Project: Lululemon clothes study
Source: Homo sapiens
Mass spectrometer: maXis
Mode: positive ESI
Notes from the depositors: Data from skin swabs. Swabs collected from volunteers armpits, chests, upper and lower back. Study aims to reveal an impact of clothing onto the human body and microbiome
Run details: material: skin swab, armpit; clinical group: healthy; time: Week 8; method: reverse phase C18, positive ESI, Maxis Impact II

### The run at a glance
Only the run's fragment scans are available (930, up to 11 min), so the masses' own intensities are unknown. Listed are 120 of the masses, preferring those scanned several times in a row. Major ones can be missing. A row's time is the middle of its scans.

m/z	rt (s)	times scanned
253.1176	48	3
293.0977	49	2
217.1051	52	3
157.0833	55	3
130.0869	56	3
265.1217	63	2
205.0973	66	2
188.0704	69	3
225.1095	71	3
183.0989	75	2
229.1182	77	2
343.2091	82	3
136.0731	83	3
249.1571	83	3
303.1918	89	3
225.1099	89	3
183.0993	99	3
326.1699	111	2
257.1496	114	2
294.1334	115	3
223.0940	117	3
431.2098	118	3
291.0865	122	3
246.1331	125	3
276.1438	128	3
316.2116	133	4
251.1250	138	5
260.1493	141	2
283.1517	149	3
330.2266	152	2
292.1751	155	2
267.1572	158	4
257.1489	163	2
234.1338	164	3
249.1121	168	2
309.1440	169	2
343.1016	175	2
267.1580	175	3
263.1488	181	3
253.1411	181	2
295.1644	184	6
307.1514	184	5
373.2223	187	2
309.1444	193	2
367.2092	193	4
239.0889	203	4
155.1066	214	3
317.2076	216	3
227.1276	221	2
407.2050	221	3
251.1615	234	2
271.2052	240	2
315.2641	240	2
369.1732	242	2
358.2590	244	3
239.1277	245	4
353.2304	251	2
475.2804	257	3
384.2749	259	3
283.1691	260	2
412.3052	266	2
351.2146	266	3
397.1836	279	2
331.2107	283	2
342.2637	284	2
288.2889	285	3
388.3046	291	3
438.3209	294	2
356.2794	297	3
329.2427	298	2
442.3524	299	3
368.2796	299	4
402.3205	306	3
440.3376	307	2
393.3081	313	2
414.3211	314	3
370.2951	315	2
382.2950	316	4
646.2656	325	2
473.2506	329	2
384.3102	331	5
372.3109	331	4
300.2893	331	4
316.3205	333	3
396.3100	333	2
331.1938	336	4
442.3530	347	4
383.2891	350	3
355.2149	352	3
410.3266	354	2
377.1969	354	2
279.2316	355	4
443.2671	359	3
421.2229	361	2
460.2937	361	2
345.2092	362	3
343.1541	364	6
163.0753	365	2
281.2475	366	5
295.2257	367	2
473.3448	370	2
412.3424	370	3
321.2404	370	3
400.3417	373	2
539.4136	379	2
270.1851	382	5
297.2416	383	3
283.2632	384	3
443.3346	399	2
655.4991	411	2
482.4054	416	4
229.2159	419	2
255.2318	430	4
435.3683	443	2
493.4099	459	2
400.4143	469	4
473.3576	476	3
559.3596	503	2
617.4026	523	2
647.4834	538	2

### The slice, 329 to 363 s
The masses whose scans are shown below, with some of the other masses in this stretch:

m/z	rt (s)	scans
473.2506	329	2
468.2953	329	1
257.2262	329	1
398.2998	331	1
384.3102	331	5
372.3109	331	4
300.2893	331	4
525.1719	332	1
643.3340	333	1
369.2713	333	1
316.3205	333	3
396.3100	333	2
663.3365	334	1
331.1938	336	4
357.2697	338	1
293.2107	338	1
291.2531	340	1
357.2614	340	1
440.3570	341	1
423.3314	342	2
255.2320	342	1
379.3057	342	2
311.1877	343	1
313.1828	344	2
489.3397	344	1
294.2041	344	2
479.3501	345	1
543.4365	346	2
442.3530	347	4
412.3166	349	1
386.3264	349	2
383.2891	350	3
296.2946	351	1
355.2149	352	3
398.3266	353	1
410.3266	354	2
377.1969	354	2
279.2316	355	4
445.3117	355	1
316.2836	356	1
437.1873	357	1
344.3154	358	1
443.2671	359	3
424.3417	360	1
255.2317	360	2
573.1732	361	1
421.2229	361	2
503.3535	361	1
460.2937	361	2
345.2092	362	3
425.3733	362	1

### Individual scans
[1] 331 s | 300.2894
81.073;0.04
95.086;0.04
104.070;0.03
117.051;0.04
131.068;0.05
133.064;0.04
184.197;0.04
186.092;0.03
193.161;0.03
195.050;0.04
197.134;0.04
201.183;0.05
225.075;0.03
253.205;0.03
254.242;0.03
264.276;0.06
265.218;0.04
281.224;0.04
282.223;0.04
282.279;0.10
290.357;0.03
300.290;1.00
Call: Ion formula C18H38NO2+; adduct and structure open.

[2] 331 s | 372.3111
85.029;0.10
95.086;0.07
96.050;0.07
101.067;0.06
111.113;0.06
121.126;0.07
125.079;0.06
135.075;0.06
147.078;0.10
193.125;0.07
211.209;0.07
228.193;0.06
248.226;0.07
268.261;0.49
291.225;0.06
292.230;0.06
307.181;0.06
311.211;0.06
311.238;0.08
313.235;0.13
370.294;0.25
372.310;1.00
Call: Tentative composition C21H42NO4+.

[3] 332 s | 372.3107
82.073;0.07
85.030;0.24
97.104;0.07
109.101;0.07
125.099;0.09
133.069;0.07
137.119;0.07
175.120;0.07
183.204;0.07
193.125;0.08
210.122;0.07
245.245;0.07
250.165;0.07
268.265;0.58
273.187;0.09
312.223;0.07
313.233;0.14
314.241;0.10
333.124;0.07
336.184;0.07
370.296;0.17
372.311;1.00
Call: Tentative composition C21H42NO4+. A better scan would help confirm this.

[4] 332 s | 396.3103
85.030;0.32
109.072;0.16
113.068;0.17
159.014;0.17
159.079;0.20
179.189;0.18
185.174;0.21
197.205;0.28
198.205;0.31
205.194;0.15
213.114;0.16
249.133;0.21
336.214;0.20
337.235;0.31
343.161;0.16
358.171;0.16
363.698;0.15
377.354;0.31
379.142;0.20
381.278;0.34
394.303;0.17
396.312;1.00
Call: Tentative composition C23H42NO4+. A better scan would help confirm this. Much of the strong signal is not assigned to this ion.

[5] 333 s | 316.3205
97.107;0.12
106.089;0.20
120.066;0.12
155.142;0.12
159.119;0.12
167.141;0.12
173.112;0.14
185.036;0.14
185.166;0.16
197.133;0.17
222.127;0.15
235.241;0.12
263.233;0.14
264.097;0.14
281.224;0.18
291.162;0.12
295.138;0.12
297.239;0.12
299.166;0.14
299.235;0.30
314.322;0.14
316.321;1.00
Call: Tentative composition C19H42NO2+. A better scan would help confirm this. Much of the strong signal is not assigned to this ion.

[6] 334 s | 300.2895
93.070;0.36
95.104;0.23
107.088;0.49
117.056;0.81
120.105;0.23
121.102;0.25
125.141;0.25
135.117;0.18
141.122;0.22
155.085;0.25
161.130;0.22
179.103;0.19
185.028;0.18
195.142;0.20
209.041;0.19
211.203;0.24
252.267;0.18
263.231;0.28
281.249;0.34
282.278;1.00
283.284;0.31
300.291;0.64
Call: Ion formula C18H38NO2+; adduct and structure open. Much of the strong signal is not assigned to this ion.

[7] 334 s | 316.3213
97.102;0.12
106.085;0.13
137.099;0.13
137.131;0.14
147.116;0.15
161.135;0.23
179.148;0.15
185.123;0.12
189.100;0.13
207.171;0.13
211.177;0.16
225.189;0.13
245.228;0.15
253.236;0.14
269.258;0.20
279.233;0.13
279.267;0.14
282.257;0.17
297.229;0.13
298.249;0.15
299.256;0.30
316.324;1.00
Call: Tentative composition C19H42NO2+. A better scan would help confirm this. Much of the strong signal is not assigned to this ion.

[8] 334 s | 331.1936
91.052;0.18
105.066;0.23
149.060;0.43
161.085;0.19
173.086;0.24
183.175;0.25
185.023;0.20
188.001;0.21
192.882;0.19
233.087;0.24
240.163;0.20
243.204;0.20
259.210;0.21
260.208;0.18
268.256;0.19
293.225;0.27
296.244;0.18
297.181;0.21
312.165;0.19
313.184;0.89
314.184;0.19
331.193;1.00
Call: Tentative composition C20H27O4+. A better scan would help confirm this. Much of the strong signal is not assigned to this ion.

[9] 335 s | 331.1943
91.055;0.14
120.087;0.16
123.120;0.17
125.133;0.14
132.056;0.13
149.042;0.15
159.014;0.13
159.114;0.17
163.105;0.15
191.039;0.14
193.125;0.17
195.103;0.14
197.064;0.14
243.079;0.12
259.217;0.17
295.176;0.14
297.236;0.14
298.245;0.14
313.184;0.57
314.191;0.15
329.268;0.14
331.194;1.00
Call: Tentative composition C20H27O4+. A better scan would help confirm this. Much of the strong signal is not assigned to this ion.

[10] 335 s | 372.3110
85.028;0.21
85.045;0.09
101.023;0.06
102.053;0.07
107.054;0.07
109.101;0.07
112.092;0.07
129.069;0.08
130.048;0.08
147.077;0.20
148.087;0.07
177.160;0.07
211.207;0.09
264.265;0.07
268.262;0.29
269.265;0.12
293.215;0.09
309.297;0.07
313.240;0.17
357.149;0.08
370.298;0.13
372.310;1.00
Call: Tentative composition C21H42NO4+. A better scan would help confirm this.

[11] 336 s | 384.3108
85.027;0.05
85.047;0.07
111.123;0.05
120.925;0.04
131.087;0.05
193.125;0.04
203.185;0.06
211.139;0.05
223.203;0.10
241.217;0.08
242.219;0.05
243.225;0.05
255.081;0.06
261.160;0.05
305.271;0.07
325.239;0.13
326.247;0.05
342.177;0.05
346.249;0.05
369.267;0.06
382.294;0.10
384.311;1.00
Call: Tentative composition C22H42NO4+. A better scan would help confirm this.

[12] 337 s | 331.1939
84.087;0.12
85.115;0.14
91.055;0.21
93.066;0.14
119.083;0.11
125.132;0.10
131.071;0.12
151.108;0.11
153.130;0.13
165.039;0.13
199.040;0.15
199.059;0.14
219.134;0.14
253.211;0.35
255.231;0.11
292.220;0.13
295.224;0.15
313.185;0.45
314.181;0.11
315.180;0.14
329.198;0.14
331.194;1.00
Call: Tentative composition C20H27O4+. A better scan would help confirm this. Much of the strong signal is not assigned to this ion.

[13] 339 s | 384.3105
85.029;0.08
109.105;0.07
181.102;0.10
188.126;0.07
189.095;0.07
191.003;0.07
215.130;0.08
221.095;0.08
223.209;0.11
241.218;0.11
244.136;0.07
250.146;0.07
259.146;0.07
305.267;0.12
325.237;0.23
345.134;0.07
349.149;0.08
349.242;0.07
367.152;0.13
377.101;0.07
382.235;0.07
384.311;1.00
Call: Tentative composition C22H42NO4+.

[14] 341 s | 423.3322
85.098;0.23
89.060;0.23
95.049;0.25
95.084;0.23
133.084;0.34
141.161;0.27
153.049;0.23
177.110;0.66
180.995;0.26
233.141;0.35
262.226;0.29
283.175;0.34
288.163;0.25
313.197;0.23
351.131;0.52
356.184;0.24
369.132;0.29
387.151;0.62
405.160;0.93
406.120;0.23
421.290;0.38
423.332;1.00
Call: Ion formula C22H47O7+; adduct and structure open. A better scan would help confirm this. Much of the strong signal is not assigned to this ion.

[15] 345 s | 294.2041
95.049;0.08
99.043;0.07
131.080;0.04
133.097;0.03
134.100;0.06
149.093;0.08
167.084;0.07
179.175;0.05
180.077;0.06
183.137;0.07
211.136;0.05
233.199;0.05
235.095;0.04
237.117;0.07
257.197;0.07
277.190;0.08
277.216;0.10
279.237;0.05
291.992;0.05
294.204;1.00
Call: Ion formula C15H29NNaO3+; adduct and structure open. This ion alone may not settle the call.

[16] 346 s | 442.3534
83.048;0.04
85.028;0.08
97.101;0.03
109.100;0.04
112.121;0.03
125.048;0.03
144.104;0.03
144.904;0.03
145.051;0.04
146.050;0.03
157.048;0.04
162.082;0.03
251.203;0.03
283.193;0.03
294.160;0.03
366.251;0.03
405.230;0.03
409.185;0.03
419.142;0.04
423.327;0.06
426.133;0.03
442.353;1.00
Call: Tentative composition C25H48NO5+. This spectrum alone may not be enough to confirm it.

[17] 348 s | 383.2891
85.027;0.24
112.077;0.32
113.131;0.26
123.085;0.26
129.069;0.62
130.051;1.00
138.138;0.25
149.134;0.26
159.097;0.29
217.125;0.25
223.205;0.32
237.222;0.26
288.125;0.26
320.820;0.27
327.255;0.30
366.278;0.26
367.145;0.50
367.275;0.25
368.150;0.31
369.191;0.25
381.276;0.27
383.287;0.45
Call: A weak lead: FA 16:1 amide of glutamine, C21H38N2O4, [M+H]+. A better scan would help confirm this. (p = 0.51).
Peaks: 383.287 C21H39N2O4+ (precursor) | 327.255 C19H35O4+ (loss of C2H4N2) | 237.222 C16H29O+ | 223.205 C15H27O+ | 149.134 C11H17+ | 130.051 C5H8NO3+ | 129.069 C10H9+ | 113.131 C8H17+ | 112.077 C6H10NO+ | 85.027 C4H5O2+

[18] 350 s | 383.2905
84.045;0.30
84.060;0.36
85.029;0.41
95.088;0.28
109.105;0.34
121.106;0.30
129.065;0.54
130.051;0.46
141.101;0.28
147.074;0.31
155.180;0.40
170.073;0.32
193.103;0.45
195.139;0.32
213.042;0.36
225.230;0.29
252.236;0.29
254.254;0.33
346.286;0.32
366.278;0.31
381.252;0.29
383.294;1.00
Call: Tentative composition C21H39N2O4+. A better scan would help confirm this. (p = 0.81).
Peaks: 383.294 C21H39N2O4+ (precursor) | 225.230 C14H29N2+ | 195.139 C12H19O2+ | 193.103 C15H13+ | 155.180 C11H23+ | 141.101 C7H13N2O+ | 130.051 C5H8NO3+ | 129.065 C5H9N2O2+ | 85.029 C4H5O2+ | 84.045 C4H6NO+

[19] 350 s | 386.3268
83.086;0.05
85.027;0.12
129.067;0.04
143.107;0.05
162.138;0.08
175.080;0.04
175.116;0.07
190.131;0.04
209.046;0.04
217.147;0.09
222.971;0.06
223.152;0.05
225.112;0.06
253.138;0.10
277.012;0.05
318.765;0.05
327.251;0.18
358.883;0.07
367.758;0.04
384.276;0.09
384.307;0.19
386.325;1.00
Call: Tentative composition C22H44NO4+.

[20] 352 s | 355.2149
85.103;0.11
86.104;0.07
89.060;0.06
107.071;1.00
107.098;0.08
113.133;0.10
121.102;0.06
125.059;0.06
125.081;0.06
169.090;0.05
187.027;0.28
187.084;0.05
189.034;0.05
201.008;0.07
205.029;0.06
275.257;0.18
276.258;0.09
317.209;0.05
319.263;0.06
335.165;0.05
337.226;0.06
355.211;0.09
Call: Likely 2-(2-dodecoxyethoxy)ethyl hydrogen sulfate, CCCCCCCCCCCCOCCOCCOS(=O)(=O)O or a close isomer (C16H34O6S, [M+H]+). (p = 0.71).
Peaks: 355.211 C16H35O6S+ (precursor) | 275.257 C16H35O3+ (loss of SO3) | 187.027 C4H11O6S+ | 125.059 C7H9O2+ | 121.102 C9H13+ | 113.133 C8H17+ | 107.071 C4H11O3+ | 89.060 C4H9O2+ | 85.103 C6H13+

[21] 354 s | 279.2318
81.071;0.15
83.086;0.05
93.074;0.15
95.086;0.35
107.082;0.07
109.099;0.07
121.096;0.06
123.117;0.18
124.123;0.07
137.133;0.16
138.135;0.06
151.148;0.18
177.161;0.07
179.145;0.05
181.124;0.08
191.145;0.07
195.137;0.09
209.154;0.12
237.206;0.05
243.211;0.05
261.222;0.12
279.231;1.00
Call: Ion formula C18H31O2+; adduct and structure open. (p = 0.99).
Peaks: 279.231 C18H31O2+ (precursor) | 261.222 C18H29O+ (loss of H2O) | 243.211 C18H27+ (loss of 2 H2O) | 209.154 C13H21O2+ (loss of C5H10) | 195.137 C12H19O2+ (loss of C6H12) | 191.145 C13H19O+ (loss of C5H12O) | 181.124 C11H17O2+ (loss of C7H14) | 179.145 C12H19O+ | 151.148 C11H19+ | 137.133 C10H17+ | 123.117 C9H15+ | 95.086 C7H11+ | 83.086 C6H11+ | 81.071 C6H9+

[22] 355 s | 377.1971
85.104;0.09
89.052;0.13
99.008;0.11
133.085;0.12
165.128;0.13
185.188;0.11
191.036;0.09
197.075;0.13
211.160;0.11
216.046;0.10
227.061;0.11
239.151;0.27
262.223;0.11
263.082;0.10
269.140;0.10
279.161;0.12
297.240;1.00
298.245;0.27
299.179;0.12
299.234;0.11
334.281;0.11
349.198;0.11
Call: Appears at about the same time as scan 20, and together they fit one molecule, C16H34O6S, as [M+H]+ there and [M+Na]+ here. The ion is then C16H34NaO6S+.
Peaks: 297.240 C16H34NaO3+ (loss of SO3) | 279.161 C13H27O4S+ (loss of C3H7NaO2) | 269.140 C11H25O5S+ | 239.151 C10H23O6+ | 227.061 C7H15O6S+ | 185.188 C12H25O+ | 165.128 C11H17O+ | 133.085 C6H13O3+ | 99.008 C4H3O3+
Structure candidates for C16H34O6S [M+Na]+, most likely first: 2-(2-dodecoxyethoxy)ethyl hydrogen sulfate, CCCCCCCCCCCCOCCOCCOS(=O)(=O)O 33% | not listed 67%

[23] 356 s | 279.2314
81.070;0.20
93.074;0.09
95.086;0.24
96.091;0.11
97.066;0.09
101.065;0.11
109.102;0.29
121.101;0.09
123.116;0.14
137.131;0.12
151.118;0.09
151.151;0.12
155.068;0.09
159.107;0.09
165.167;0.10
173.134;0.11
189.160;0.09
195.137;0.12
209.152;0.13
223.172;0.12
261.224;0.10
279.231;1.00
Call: Ion formula C18H31O2+; adduct and structure open.

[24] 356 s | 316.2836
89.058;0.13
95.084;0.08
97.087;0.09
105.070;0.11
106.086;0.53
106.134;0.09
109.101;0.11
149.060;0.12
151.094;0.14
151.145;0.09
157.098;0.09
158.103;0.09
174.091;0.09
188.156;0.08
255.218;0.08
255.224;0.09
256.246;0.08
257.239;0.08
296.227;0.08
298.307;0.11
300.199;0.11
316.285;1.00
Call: Tentative composition C18H38NO3+.

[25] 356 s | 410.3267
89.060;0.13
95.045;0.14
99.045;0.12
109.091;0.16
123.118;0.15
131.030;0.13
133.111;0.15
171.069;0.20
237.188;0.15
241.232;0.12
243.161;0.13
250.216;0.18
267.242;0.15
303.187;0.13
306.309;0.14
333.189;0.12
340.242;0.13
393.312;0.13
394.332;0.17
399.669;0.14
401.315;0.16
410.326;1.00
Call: Tentative composition C24H44NO4+. A better scan would help confirm this.

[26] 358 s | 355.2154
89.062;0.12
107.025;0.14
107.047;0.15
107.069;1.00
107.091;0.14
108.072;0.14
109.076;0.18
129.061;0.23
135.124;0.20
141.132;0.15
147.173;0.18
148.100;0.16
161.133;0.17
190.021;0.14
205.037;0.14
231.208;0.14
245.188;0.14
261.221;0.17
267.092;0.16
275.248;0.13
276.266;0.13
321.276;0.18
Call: Tentative composition C16H35O6S+. A better scan would help confirm this. Much of the strong signal is not assigned to this ion.

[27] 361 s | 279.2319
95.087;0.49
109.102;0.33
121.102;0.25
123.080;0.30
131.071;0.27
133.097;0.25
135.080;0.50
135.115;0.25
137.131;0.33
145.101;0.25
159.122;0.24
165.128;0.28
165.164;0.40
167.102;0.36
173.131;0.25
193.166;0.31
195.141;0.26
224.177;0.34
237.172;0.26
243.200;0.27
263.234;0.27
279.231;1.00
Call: Ion formula C18H31O2+; adduct and structure open.

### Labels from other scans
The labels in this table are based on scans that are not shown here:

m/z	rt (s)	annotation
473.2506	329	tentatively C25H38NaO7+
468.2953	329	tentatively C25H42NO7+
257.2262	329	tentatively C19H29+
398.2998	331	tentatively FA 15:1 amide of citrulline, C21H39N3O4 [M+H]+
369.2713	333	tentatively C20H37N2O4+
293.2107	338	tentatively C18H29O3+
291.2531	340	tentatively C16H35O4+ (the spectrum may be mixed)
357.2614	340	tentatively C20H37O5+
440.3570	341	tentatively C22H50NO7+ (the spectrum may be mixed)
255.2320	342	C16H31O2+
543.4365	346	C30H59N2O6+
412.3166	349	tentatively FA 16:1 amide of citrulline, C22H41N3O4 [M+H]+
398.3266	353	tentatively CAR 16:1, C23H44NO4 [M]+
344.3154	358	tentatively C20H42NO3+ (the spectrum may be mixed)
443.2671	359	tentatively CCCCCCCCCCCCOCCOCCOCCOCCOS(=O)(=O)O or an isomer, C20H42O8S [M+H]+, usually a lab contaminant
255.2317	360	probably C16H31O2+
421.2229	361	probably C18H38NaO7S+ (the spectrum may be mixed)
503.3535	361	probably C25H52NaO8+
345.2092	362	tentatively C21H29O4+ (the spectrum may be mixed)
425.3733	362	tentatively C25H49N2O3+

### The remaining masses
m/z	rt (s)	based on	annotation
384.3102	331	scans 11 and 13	tentatively C22H42NO4+
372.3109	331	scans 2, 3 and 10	tentatively C21H42NO4+
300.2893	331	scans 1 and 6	probably C18H38NO2+
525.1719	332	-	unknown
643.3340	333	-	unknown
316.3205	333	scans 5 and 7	tentatively C19H42NO2+ (the spectrum may be mixed)
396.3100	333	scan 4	tentatively C23H42NO4+ (the spectrum may be mixed)
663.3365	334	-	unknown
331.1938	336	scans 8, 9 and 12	tentatively C20H27O4+ (the spectrum may be mixed)
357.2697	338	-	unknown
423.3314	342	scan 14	probably C22H47O7+ (the spectrum may be mixed)
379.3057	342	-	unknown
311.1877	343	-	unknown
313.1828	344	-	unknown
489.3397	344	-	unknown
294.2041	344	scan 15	probably C15H29NNaO3+
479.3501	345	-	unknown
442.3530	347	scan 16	tentatively C25H48NO5+
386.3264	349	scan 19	tentatively C22H44NO4+
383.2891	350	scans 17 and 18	tentatively FA 16:1 amide of glutamine, C21H38N2O4 [M+H]+
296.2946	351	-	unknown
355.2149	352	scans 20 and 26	likely 2-(2-dodecoxyethoxy)ethyl hydrogen sulfate or an isomer, C16H34O6S [M+H]+, usually a lab contaminant
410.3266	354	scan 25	tentatively C24H44NO4+
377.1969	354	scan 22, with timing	probably [M+Na]+ of the molecule that gives 355.2149 (likely 2-(2-dodecoxyethoxy)ethyl hydrogen sulfate or an isomer), usually a lab contaminant
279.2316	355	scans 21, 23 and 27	C18H31O2+
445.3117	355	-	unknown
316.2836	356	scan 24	tentatively C18H38NO3+
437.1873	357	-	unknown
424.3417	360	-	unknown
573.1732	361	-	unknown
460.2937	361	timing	probably [M+NH4]+ of the molecule that gives 443.2671 (tentatively CCCCCCCCCCCCOCCOCCOCCOCCOS(=O)(=O)O or an isomer), usually a lab contaminant

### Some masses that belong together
- At 352 s, 2 masses probably come from one molecule, likely 2-(2-dodecoxyethoxy)ethyl hydrogen sulfate or an isomer (C16H34O6S), usually a lab contaminant: 355.2149 [M+H]+ and 377.1969 [M+Na]+.
- At 359 s, 2 masses probably come from one molecule, tentatively CCCCCCCCCCCCOCCOCCOCCOCCOS(=O)(=O)O or an isomer (C20H42O8S), usually a lab contaminant: 443.2671 [M+H]+ and 460.2937 [M+NH4]+.